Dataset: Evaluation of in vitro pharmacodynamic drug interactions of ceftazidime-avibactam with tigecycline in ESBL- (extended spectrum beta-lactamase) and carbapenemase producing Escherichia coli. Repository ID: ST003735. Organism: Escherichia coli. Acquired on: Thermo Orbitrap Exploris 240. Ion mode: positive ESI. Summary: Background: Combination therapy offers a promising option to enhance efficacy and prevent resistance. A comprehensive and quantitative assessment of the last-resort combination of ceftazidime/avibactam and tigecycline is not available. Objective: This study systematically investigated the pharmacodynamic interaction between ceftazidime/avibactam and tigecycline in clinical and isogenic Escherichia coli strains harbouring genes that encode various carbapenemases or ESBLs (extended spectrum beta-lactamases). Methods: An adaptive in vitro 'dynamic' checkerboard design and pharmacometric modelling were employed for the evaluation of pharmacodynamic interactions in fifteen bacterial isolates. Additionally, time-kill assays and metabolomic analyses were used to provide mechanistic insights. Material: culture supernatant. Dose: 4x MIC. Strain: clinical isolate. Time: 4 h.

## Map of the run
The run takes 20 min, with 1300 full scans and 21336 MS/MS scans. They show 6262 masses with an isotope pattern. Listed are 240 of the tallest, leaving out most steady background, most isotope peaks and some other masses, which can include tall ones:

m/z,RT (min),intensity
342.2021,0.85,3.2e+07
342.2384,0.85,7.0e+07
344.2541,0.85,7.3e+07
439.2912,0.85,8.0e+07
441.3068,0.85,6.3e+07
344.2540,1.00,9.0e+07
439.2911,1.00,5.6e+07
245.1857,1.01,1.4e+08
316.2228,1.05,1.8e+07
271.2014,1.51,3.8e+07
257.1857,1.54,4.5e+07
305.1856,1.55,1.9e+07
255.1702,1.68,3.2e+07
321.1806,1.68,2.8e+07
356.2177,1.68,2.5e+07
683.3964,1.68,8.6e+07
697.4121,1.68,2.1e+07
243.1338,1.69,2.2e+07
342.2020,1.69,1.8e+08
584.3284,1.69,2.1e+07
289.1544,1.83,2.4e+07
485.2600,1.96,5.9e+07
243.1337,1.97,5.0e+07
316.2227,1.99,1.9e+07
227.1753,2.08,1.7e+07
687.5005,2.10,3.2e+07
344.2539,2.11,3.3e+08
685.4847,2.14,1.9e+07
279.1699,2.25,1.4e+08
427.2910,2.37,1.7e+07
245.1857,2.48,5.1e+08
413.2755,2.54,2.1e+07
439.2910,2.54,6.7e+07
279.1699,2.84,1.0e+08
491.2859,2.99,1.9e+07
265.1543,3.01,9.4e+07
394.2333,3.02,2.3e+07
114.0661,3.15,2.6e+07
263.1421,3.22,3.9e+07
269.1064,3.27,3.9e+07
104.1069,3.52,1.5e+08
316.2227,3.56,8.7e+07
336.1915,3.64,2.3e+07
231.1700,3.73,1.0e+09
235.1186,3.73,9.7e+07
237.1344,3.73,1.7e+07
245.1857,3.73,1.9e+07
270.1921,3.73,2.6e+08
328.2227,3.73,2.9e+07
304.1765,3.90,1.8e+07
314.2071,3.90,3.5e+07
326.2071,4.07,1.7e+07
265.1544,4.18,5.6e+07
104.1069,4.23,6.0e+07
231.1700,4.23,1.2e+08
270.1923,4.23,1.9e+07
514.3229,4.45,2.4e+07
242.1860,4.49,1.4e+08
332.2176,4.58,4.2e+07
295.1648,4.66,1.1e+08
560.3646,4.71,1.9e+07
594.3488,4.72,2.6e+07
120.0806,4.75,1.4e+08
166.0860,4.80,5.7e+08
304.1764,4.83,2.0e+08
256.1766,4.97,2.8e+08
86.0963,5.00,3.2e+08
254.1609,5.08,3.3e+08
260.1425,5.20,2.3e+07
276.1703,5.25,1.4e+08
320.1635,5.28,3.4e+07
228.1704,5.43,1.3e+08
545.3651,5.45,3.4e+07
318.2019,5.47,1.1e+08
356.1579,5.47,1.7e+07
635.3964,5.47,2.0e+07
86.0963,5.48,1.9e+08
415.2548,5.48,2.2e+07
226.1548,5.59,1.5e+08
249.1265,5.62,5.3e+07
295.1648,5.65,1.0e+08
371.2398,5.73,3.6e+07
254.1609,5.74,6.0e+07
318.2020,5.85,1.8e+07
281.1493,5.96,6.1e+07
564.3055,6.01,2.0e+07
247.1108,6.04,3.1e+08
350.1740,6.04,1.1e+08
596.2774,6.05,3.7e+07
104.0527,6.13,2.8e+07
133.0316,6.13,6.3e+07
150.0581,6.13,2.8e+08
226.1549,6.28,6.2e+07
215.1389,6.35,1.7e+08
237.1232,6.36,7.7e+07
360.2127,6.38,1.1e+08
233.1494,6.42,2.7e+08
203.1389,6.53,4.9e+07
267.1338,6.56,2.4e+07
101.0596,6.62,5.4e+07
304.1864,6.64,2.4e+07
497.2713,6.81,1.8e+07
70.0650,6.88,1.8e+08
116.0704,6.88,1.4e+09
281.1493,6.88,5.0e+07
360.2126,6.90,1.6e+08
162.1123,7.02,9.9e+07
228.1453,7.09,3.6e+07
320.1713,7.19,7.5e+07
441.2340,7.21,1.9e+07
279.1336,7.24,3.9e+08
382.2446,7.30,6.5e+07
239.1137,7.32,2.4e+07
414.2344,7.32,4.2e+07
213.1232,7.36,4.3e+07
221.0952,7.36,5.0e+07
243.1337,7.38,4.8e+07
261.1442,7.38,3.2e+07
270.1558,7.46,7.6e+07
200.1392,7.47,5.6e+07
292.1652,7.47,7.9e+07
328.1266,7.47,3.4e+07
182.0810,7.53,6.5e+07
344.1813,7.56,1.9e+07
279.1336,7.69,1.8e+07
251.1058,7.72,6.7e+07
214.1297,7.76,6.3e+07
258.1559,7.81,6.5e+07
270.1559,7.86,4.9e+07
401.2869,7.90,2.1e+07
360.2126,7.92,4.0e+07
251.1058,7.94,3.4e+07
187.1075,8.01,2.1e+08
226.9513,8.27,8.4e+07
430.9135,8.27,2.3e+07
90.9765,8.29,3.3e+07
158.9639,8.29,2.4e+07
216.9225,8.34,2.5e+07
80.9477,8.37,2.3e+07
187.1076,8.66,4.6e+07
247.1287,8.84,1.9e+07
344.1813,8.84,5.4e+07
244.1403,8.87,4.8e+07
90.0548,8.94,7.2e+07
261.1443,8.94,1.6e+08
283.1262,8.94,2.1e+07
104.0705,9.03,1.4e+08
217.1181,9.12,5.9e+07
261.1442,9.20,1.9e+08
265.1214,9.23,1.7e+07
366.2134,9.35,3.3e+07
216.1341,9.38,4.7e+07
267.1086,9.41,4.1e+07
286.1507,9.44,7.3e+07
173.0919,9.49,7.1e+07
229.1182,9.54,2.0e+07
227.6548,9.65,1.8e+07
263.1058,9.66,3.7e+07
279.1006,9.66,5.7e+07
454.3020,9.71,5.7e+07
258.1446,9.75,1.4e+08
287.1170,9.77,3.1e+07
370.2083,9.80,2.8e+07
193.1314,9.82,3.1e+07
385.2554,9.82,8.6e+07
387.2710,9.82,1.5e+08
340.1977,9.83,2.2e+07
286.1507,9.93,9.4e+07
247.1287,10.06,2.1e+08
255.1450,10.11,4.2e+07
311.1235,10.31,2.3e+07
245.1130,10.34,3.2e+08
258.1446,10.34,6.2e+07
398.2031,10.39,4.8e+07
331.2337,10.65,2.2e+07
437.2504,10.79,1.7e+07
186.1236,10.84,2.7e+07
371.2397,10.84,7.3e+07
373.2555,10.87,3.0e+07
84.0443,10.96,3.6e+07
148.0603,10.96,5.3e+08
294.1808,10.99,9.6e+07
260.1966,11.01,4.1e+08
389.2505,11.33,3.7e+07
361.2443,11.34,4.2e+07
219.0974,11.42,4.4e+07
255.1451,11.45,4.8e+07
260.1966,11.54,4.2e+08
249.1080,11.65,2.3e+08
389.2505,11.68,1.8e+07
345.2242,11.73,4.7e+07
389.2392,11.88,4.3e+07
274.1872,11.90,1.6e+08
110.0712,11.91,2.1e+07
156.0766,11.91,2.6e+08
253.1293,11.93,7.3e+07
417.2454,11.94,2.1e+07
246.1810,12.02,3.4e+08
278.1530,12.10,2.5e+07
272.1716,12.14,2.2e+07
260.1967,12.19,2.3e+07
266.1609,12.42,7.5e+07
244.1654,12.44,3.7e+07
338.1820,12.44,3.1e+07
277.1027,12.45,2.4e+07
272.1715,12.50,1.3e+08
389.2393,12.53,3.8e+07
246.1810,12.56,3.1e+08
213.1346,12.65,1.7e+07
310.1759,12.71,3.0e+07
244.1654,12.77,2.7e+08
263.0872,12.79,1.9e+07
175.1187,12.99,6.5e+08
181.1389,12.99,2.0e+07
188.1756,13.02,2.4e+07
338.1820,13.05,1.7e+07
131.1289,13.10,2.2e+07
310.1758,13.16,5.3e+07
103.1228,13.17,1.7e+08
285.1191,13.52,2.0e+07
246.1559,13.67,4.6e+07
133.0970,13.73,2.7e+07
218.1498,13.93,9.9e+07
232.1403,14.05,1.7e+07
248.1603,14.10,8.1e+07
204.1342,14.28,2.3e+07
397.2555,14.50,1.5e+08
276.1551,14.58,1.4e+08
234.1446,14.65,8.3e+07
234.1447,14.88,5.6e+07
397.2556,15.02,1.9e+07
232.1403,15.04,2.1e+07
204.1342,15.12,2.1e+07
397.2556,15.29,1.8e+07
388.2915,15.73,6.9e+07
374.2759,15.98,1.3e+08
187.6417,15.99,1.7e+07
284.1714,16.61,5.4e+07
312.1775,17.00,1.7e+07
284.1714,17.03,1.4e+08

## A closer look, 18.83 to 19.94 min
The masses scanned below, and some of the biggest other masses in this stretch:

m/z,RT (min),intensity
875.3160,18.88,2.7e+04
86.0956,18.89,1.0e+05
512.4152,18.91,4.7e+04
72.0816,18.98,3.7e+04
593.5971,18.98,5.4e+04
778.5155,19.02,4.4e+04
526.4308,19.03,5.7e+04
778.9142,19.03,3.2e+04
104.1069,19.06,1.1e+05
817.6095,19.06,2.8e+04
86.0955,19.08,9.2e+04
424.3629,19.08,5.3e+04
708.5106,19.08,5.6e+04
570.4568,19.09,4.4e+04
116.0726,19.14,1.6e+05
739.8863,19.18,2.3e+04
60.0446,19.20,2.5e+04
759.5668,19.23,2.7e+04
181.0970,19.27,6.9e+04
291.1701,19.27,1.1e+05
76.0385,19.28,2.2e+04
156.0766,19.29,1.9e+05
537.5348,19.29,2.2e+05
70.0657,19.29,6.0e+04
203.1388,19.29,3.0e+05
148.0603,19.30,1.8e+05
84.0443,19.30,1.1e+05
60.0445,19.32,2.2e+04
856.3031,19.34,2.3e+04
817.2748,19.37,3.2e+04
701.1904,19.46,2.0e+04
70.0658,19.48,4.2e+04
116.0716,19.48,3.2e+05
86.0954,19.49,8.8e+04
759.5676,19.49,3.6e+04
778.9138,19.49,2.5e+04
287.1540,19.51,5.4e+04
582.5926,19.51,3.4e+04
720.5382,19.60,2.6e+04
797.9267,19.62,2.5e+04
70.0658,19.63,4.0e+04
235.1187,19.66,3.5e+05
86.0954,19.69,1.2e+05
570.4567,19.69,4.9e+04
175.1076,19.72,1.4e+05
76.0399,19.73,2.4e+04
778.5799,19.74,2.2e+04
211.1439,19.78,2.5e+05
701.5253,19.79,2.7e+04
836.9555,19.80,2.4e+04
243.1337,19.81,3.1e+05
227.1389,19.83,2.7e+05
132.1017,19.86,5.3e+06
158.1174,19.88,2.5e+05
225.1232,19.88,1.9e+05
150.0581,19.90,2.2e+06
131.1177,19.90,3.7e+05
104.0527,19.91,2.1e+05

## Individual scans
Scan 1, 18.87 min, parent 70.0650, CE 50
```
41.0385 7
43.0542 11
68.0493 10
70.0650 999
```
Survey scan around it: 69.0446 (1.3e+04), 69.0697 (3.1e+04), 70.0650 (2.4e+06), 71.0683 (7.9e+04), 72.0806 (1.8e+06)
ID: The ion is C4H8N+.
Assigned peaks: 41.0385: C3H5+ (loss of CH3N) | 43.0542: C3H7+ (loss of HCN) | 70.0650: C4H8N+ precursor

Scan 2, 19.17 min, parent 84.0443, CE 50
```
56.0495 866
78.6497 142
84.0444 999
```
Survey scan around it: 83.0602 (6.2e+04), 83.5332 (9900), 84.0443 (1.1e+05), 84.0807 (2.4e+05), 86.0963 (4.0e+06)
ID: The ion is C4H6NO+. A better scan would help confirm this. The spectrum may be mixed.
Assigned peaks: 56.0495: C3H6N+ (loss of CO) | 84.0444: C4H6NO+ precursor

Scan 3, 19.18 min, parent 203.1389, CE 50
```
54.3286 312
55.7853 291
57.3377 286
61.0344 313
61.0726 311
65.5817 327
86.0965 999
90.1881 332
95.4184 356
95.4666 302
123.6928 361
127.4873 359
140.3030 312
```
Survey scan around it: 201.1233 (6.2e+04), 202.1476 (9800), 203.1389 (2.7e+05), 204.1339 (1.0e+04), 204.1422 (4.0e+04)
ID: Ion formula probably C9H19N2O3+. Some main peaks are unassigned, so the spectrum may be mixed.

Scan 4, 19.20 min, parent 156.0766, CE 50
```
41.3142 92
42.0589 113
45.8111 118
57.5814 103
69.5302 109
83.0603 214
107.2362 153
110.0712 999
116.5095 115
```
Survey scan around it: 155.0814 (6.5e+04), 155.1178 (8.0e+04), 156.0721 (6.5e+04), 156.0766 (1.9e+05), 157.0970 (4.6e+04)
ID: Likely formula C6H9N3O2 ([M+H]+, ion C6H10N3O2+).
Ranked candidates for C6H9N3O2 [M+H]+: histidine, NC(Cc1c[nH]cn1)C(=O)O 0.37 | [1-amino-2-(1H-imidazol-2-yl)ethyl] formate, NC(Cc1ncc[nH]1)OC=O 0.04 | none of these 0.59
Assigned peaks: 83.0603: C4H7N2+ (loss of C2H3NO2) | 110.0712: C5H8N3+ (loss of CH2O2)

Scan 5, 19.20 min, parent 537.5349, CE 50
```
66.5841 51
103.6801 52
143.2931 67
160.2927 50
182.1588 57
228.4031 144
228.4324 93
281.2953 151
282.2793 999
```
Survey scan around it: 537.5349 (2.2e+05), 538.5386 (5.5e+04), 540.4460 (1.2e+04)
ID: The ion is C34H69N2O2+. Class: Fatty Acyls.
Assigned peaks: 281.2953: C18H37N2+ | 282.2793: C18H36NO+

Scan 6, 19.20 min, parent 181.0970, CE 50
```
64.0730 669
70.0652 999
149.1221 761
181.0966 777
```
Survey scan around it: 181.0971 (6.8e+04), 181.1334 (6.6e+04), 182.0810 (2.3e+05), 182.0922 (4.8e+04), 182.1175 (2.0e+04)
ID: Ion formula probably C9H13N2O2+.

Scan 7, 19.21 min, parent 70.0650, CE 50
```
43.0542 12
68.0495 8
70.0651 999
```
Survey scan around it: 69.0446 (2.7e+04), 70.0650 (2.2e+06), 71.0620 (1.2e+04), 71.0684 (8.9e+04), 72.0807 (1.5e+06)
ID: The ion is C4H8N+.
Assigned peaks: 43.0542: C3H7+ (loss of HCN) | 70.0651: C4H8N+ precursor

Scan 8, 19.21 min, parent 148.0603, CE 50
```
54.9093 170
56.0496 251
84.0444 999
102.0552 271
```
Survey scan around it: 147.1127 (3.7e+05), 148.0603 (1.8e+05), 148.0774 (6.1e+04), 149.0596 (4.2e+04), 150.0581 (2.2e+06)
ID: Likely formula C5H9NO4 ([M+H]+, ion C5H10NO4+). Class: Carboxylic acids and derivatives.
Ranked candidates for C5H9NO4 [M+H]+: glutamic acid, NC(CCC(=O)O)C(=O)O 0.43 | 4-Hydroxyglutamate semialdehyde, NC(CC(O)C=O)C(=O)O 0.03 | none of these 0.54
Assigned peaks: 56.0496: C3H6N+ (loss of C2H4O4) | 84.0444: C4H6NO+ (loss of CH2O2 + H2O) | 102.0552: C4H8NO2+ (loss of CH2O2)

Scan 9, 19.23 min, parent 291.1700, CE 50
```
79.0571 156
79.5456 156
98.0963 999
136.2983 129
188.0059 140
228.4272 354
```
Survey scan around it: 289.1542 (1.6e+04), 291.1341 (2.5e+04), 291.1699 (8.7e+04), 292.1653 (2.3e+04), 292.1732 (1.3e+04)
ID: Likely formula C16H22N2O3 ([M+H]+, ion C16H23N2O3+).
Ranked candidates for C16H22N2O3 [M+H]+: ethyl piperidinoacetylaminobenzoate, CCOC(=O)c1ccc(NC(=O)CN2CCCCC2)cc1 0.44 | none of these 0.56
Assigned peaks: 98.0963: C6H12N+ (loss of C10H11NO3)

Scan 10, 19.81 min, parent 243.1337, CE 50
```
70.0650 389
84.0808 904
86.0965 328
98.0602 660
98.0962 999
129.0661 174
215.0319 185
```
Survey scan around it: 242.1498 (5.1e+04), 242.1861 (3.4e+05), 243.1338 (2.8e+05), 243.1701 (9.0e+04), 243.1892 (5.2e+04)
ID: The ion is C11H19N2O4+.
Assigned peaks: 70.0650: C4H8N+ (loss of C7H11NO4) | 84.0808: C5H10N+ (loss of C6H9NO4) | 86.0965: C5H12N+ (loss of C6H7NO4) | 98.0602: C5H8NO+ (loss of C6H11NO3) | 98.0962: C6H12N+ (loss of C5H7NO4) | 129.0661: C5H9N2O2+ (loss of C6H10O2)

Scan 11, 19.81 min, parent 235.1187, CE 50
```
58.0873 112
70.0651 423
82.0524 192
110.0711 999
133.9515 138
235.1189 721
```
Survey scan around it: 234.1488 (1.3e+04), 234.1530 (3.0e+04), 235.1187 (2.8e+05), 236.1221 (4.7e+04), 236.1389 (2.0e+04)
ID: C11H14N4O2, seen as [M+H]+; assigned to Cyclo(his-pro), O=C1C(Cc2cnc[nH]2)N=C(O)C2CCCN12. Class: Carboxylic acids and derivatives.
Ranked candidates for C11H14N4O2 [M+H]+: Cyclo(his-pro), O=C1C(Cc2cnc[nH]2)N=C(O)C2CCCN12 0.96 | none of these 0.04
Assigned peaks: 70.0651: C4H8N+ pyrrolinium (proline/pyrrolidine immonium) | 110.0711: C5H8N3+ histidine immonium | 235.1189: C11H15N4O2+ precursor

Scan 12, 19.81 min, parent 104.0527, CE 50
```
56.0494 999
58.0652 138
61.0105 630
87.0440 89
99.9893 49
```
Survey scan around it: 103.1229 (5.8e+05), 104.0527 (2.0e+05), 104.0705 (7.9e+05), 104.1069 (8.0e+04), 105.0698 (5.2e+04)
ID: The ion is C4H10NS+. May be an in-source fragment.
Assigned peaks: 56.0494: C3H6N+ (loss of CH4S) | 58.0652: C3H8N+ (loss of CH2S) | 61.0105: C2H5S+ (loss of C2H5N)

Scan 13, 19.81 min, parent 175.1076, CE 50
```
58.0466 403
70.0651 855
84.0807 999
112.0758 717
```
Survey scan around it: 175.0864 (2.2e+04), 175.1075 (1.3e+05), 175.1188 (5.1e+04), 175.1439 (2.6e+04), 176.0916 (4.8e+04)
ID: The ion is C7H15N2O3+. Class: Carboxylic acids and derivatives.
Ranked candidates for C7H14N2O3 [M+H]+: N-epsilon-Formyl-L-lysine, NC(CCCCNC=O)C(=O)O 0.20 | none of these 0.80
Assigned peaks: 70.0651: C4H8N+ (loss of C3H7NO3) | 84.0807: C5H10N+ (loss of C2H5NO3) | 112.0758: C6H10NO+ (loss of CH5NO2)

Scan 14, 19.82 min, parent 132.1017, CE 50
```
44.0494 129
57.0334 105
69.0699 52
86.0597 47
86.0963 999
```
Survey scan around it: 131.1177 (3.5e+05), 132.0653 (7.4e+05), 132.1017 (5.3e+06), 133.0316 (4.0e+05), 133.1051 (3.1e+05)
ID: Formula C6H13NO2, ion [M+H]+. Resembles Leucine (CC(C)CC(N)C(=O)O) but not peak for peak; possibly an isomer. The isomer Norleucine (CCCCC(N)C(=O)O) fits about as well.
Assigned peaks: 44.0494: C2H6N+ (loss of C4H8O2) | 69.0699: C5H9+ (loss of CH5NO2) | 86.0963: C5H12N+ (loss of CH2O2)

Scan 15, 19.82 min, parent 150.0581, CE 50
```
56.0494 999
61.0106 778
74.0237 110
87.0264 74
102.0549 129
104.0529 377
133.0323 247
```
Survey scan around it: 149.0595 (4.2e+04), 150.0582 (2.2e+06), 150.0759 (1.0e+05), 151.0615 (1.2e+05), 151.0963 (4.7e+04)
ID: [M+H]+, C5H11NO2S, C(CSC)C(N)C(=O)O, Methionine [level 2] No standard was run, so an isomer is possible. Belongs to Organic acids and derivatives > Carboxylic acids and derivatives.
Assigned peaks: 56.0494: C3H6N+ (loss of C2H6O2S) | 61.0106: C2H5S+ (loss of C3H7NO2) | 74.0237: C2H4NO2+ (loss of C3H8S) | 87.0264: C4H7S+ (loss of CH5NO2) | 102.0549: C4H8NO2+ (loss of CH4S) | 104.0529: C4H10NS+ (loss of CH2O2) | 133.0323: C5H9O2S+ (loss of NH3)

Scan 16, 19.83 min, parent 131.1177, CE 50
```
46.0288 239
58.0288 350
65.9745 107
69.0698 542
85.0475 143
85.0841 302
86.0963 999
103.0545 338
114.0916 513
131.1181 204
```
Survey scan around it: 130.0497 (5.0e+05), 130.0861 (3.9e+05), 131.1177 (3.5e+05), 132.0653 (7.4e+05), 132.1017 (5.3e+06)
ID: Likely formula C6H14N2O ([M+H]+, ion C6H15N2O+). Class: Carboxylic acids and derivatives.
Ranked candidates for C6H14N2O [M+H]+: N-(5-aminopentyl)formamide, NCCCCCNC=O 0.45 | none of these 0.55
Assigned peaks: 46.0288: CH4NO+ (loss of C5H11N) | 58.0288: C2H4NO+ (loss of C4H11N) | 69.0698: C5H9+ (loss of CH6N2O) | 86.0963: C5H12N+ (loss of CH3NO) | 114.0916: C6H12NO+ (loss of NH3) | 131.1181: C6H15N2O+ precursor

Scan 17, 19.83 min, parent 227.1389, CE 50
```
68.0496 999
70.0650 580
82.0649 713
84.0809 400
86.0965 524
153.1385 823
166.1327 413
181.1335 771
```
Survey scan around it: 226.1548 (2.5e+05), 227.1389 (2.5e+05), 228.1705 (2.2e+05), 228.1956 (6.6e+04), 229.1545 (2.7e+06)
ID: Likely formula C11H18N2O3 ([M+H]+, ion C11H19N2O3+). Class: Carboxylic acids and derivatives.
Ranked candidates for C11H18N2O3 [M+H]+: cyclo(L-Leu-L-4-Hyp), CC(C)CC1NC(=O)C2CC(O)CN2C1=O 0.12 | CC(C)CC1NC(=O)C2C(O)CCN2C1=O 0.10 | CCC(C)C1NC(=O)C2C(O)CCN2C1=O 0.07 | CCC(C)C1NC(=O)C2CCC(O)N2C1=O 0.04 | Staphyloamide A, CCC(C)C1NC(=O)C2(O)CCCN2C1=O 0.04 | none of these 0.63
Assigned peaks: 68.0496: C4H6N+ (loss of C7H13NO3) | 70.0650: C4H8N+ (loss of C7H11NO3) | 82.0649: C5H8N+ (loss of C6H11NO3) | 84.0809: C5H10N+ (loss of C6H9NO3) | 86.0965: C5H12N+ (loss of C6H7NO3) | 153.1385: C9H17N2+ (loss of C2H2O3) | 181.1335: C10H17N2O+ (loss of CH2O2)

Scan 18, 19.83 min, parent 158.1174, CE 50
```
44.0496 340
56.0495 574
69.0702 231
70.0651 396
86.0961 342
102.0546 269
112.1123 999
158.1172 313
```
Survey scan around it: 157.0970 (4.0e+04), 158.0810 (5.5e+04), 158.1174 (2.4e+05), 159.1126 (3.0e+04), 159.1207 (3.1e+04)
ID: Likely formula C8H15NO2 ([M+H]+, ion C8H16NO2+). Class: Carboxylic acids and derivatives.
Ranked candidates for C8H15NO2 [M+H]+: 2-(ethenylamino)-4-methylpentanoic acid, C=CNC(CC(C)C)C(=O)O 0.19 | 2-methyl-4-(2-methylpropyl)-1,3-oxazolidin-5-one, CC(C)CC1NC(C)OC1=O 0.09 | 2-(pentylideneamino)propanoic acid, CCCCC=NC(C)C(=O)O 0.06 | C=CNC(C(=O)O)C(C)CC (in silico) 0.05 | none of these 0.61
Assigned peaks: 44.0496: C2H6N+ (loss of C6H10O2) | 56.0495: C3H6N+ (loss of C5H10O2) | 69.0702: C5H9+ (loss of C3H7NO2) | 70.0651: C4H8N+ (loss of C4H8O2) | 86.0961: C5H12N+ (loss of C3H4O2) | 102.0546: C4H8NO2+ (loss of C4H8) | 112.1123: C7H14N+ (loss of CH2O2) | 158.1172: C8H16NO2+ precursor

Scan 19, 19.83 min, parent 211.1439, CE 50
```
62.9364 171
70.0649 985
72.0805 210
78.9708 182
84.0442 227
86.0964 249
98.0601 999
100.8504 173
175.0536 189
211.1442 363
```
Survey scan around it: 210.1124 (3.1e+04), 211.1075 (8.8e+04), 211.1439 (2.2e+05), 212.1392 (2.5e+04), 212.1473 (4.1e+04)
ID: The ion is C11H19N2O2+. Class: Carboxylic acids and derivatives.
Assigned peaks: 70.0649: C4H8N+ (loss of C7H11NO2) | 72.0805: C4H10N+ (loss of C7H9NO2) | 84.0442: C4H6NO+ (loss of C7H13NO) | 86.0964: C5H12N+ (loss of C6H7NO2) | 98.0601: C5H8NO+ (loss of C6H11NO) | 211.1442: C11H19N2O2+ precursor

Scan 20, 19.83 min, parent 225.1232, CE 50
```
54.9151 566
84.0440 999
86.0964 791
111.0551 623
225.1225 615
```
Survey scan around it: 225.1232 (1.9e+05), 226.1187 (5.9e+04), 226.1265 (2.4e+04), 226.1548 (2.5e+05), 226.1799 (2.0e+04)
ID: The ion is C11H17N2O3+.
Ranked candidates: Pyroglutamylleucine, CC(C)CC(NC(=O)C1CCC(=O)N1)C(=O)O as [M+H-H2O]+ 0.15 | 2-(3-cyclopentyloxy-5-methyl-1H-pyrazol-4-yl)acetic acid, Cc1[nH]nc(OC2CCCC2)c1CC(=O)O as [M+H]+ 0.05 | none of these 0.80
Assigned peaks: 84.0440: C4H6NO+ (loss of C7H11NO2) | 86.0964: C5H12N+ (loss of C6H5NO3) | 111.0551: C5H7N2O+ (loss of C6H10O2) | 225.1225: C11H17N2O3+ precursor

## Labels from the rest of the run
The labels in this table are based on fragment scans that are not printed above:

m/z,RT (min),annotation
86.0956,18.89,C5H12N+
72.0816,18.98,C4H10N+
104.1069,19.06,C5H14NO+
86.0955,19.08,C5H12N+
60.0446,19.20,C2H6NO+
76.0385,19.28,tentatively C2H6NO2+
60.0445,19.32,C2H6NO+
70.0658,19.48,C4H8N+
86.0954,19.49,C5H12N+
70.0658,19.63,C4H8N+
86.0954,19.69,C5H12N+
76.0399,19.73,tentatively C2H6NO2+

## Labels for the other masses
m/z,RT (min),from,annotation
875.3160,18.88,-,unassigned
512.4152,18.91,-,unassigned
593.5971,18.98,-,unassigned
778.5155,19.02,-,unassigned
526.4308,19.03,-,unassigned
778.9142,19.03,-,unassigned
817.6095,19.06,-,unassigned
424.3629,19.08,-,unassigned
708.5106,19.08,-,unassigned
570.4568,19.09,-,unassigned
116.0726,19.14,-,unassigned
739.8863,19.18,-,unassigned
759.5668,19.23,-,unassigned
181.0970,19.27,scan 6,tentatively C9H13N2O2+
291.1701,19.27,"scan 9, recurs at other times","probably C16H22N2O3 [M+H]+ (perhaps background, or a peak's tail)"
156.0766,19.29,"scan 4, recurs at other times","probably C6H9N3O2 [M+H]+ (perhaps background, or a peak's tail)"
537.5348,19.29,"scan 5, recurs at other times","C34H69N2O2+ (perhaps background, or a peak's tail)"
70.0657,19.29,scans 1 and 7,C4H8N+
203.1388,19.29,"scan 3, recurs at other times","tentatively C9H19N2O3+ (the spectrum may be mixed) (perhaps background, or a peak's tail)"
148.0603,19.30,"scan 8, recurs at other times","probably C5H9NO4 [M+H]+ (perhaps background, or a peak's tail)"
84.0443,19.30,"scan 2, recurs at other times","probably C4H6NO+ (the spectrum may be mixed) (perhaps background, or a peak's tail)"
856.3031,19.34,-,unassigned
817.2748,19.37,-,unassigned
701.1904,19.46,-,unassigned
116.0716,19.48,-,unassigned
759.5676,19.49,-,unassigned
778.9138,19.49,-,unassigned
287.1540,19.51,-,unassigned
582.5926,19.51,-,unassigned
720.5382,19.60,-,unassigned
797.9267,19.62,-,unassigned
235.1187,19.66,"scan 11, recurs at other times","Cyclo(his-pro), C11H14N4O2 [M+H]+ (perhaps background, or a peak's tail)"
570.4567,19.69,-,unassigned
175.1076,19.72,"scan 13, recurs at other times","C7H15N2O3+ (perhaps background, or a peak's tail)"
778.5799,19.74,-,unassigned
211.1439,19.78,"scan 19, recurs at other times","C11H19N2O2+ (perhaps background, or a peak's tail)"
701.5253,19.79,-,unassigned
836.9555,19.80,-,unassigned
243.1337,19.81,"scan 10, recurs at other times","C11H19N2O4+ (perhaps background, or a peak's tail)"
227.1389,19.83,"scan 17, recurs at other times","probably C11H18N2O3 [M+H]+ (perhaps background, or a peak's tail)"
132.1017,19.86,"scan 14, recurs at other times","tentatively Leucine or an isomer, C6H13NO2 [M+H]+ (perhaps background, or a peak's tail)"
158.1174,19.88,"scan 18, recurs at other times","probably C8H15NO2 [M+H]+ (perhaps background, or a peak's tail)"
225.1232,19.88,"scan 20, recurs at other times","C11H17N2O3+ (perhaps background, or a peak's tail)"
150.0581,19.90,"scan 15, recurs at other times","putatively Methionine, C5H11NO2S [M+H]+ (perhaps background, or a peak's tail)"
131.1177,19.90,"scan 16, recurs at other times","probably C6H14N2O [M+H]+ (perhaps background, or a peak's tail)"
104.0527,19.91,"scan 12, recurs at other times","C4H10NS+ (perhaps background, or a peak's tail)"